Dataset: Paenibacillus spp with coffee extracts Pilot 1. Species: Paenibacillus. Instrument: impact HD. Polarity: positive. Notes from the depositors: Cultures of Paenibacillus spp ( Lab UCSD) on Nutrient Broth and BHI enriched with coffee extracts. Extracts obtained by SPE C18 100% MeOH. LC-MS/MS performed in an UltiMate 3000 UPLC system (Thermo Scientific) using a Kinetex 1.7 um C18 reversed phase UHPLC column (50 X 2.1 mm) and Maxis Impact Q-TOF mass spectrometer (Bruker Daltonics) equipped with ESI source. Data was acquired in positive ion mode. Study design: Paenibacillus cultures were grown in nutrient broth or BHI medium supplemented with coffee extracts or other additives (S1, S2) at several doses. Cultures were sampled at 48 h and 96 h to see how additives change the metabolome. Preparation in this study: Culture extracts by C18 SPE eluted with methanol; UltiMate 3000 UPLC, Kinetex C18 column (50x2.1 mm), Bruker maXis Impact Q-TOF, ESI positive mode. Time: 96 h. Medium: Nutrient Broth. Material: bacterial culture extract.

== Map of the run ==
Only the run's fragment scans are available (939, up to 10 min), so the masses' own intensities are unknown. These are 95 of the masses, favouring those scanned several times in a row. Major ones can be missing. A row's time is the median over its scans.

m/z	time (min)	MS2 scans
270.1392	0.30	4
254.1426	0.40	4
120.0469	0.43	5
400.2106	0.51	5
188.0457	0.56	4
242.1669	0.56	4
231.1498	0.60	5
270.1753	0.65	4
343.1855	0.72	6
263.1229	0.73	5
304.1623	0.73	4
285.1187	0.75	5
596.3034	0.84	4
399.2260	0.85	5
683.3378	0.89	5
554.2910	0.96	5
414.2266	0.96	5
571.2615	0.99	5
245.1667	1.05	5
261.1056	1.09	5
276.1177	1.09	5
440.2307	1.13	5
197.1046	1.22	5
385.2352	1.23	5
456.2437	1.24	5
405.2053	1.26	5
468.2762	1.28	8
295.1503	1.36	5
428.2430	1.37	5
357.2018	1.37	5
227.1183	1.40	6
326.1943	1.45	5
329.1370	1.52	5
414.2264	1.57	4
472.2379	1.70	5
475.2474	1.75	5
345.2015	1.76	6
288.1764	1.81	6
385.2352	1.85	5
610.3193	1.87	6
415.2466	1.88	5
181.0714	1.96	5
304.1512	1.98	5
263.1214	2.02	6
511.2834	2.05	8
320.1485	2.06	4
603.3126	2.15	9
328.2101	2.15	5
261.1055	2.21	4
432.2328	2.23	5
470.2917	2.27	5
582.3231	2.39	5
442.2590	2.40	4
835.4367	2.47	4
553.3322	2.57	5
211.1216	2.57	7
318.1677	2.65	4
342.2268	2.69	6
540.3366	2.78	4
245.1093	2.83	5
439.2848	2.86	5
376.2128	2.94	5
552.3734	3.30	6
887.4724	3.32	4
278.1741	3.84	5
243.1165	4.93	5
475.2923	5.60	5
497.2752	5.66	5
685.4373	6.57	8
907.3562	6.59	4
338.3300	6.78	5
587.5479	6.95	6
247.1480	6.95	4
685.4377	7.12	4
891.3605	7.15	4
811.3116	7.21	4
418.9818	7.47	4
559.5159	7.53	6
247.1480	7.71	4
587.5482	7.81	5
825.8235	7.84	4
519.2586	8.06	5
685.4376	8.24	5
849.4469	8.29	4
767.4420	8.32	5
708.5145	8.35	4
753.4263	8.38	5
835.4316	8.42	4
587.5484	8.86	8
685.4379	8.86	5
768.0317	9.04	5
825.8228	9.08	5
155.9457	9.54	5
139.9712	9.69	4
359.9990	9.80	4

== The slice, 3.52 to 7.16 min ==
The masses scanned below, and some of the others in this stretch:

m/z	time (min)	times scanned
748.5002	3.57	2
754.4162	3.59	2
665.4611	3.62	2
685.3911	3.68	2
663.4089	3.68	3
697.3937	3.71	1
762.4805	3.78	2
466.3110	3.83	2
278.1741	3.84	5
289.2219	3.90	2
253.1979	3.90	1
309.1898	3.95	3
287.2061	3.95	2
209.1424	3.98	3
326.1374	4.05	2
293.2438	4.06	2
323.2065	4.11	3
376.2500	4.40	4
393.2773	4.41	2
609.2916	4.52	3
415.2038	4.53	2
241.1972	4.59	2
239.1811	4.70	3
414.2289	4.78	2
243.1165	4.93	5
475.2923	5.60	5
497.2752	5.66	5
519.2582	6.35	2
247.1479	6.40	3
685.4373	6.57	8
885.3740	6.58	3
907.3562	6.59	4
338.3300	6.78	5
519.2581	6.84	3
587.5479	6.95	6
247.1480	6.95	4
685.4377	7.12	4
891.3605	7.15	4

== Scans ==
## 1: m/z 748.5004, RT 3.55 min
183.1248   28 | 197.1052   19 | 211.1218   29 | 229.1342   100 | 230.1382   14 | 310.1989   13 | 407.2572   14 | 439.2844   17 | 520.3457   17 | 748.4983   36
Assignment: No annotation.

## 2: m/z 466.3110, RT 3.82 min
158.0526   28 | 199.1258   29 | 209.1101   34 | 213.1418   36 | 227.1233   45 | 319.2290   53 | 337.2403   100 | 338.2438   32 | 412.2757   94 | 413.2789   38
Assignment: No confident match or formula.

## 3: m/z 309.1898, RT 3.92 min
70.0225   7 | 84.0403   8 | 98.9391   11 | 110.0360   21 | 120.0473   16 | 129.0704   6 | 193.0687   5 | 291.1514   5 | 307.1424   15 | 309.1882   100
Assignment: No annotation.

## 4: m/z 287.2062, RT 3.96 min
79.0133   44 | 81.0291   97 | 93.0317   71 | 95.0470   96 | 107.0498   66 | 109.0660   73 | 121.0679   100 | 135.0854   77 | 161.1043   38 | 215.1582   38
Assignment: Not annotated.

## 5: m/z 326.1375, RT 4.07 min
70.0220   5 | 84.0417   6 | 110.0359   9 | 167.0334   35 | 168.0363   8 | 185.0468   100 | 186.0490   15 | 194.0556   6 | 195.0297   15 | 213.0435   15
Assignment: Ion formula probably C19H20NO4+. This scan alone may not settle the call. Confidence 0.73.

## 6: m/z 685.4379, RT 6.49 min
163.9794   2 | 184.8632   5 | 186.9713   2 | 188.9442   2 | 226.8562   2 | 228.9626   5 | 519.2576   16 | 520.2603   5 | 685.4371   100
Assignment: The ion is C42H63NaO4P+. Another ion of the same compound would help confirm this.

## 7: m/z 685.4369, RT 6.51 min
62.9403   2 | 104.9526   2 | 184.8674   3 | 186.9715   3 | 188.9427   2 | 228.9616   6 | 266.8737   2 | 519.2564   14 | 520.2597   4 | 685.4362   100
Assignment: Ion formula probably C42H63NaO4P+. Another ion of the same compound would help confirm this.

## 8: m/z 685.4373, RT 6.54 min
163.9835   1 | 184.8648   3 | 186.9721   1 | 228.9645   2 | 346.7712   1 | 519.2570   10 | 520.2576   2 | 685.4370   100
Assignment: Ion formula probably C42H63NaO4P+. Another ion of the same compound would help confirm this.

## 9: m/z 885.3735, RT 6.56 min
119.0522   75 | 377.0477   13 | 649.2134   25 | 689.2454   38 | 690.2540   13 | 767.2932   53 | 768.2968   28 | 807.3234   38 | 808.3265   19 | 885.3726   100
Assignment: Neutral losses: C6H6 to 807.3234. Ion formula probably C42H61O20+. Another ion of the same compound would help confirm this.

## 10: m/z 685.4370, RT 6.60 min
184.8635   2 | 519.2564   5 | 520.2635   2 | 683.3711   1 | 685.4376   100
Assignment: Ion formula probably C42H63NaO4P+. Another ion of the same compound would help confirm this.

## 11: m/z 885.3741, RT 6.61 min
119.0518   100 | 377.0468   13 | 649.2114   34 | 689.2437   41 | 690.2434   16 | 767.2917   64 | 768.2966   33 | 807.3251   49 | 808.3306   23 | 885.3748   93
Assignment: Neutral losses: C6H6 to 807.3251. Ion formula probably C42H61O20+. Another ion of the same compound would help confirm this.

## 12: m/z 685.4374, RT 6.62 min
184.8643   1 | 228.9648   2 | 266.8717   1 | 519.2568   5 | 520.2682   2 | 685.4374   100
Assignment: Ion formula probably C42H63NaO4P+. Another ion of the same compound would help confirm this.

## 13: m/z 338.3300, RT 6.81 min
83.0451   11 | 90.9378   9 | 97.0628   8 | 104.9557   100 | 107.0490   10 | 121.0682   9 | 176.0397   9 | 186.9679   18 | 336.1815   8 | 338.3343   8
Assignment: No annotation.

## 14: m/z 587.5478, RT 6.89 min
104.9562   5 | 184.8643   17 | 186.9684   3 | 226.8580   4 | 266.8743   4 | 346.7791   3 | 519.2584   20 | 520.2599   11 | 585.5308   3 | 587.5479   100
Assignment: Reads as inorganic or metal-containing ion. This scan alone may not settle the call. Confidence 0.78.

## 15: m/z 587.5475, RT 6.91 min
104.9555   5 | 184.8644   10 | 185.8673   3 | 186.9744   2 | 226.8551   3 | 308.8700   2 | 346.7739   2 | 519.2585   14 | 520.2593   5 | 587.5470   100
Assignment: Reads as inorganic or metal-containing ion. This scan alone may not settle the call. Confidence 0.78.

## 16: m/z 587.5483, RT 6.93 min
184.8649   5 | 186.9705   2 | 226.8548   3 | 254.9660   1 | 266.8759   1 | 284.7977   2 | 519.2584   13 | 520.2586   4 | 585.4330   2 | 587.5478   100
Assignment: Reads as inorganic or metal-containing ion. This scan alone may not settle the call. Confidence 0.78.

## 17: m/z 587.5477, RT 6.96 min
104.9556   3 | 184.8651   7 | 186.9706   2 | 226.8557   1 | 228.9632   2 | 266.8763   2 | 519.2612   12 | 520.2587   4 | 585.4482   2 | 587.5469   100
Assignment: Reads as inorganic or metal-containing ion. This scan alone may not settle the call. Confidence 0.78.

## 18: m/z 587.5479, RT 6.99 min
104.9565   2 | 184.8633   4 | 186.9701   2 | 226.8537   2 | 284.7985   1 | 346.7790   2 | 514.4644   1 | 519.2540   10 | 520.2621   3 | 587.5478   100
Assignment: Reads as inorganic or metal-containing ion. This scan alone may not settle the call. Confidence 0.78.

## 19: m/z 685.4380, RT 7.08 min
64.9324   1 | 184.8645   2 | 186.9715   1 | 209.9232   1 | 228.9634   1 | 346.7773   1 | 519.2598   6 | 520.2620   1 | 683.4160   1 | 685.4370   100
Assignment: The ion is C42H63NaO4P+. Another ion of the same compound would help confirm this.

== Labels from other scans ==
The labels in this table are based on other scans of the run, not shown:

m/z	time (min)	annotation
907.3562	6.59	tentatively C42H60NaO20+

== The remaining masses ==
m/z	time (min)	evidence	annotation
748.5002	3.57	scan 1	unassigned
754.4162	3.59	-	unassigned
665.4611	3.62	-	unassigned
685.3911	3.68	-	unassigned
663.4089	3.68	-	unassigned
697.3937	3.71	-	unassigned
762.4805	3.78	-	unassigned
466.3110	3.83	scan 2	unassigned
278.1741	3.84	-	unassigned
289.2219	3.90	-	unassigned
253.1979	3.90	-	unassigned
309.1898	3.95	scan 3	unassigned
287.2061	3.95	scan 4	unassigned
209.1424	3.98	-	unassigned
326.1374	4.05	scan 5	tentatively C19H20NO4+
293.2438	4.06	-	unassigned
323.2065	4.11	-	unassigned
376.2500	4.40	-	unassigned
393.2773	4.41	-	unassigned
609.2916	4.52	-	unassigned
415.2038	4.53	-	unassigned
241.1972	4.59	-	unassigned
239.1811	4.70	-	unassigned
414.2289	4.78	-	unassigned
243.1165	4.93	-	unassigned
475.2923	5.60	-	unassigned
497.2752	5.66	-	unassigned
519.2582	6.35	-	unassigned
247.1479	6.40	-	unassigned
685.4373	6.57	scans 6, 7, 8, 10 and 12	probably C42H63NaO4P+
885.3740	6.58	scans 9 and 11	tentatively C42H61O20+
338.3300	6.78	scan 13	unassigned
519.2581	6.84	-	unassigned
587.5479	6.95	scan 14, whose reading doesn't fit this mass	unassigned
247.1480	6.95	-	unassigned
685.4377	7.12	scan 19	probably C42H63NaO4P+
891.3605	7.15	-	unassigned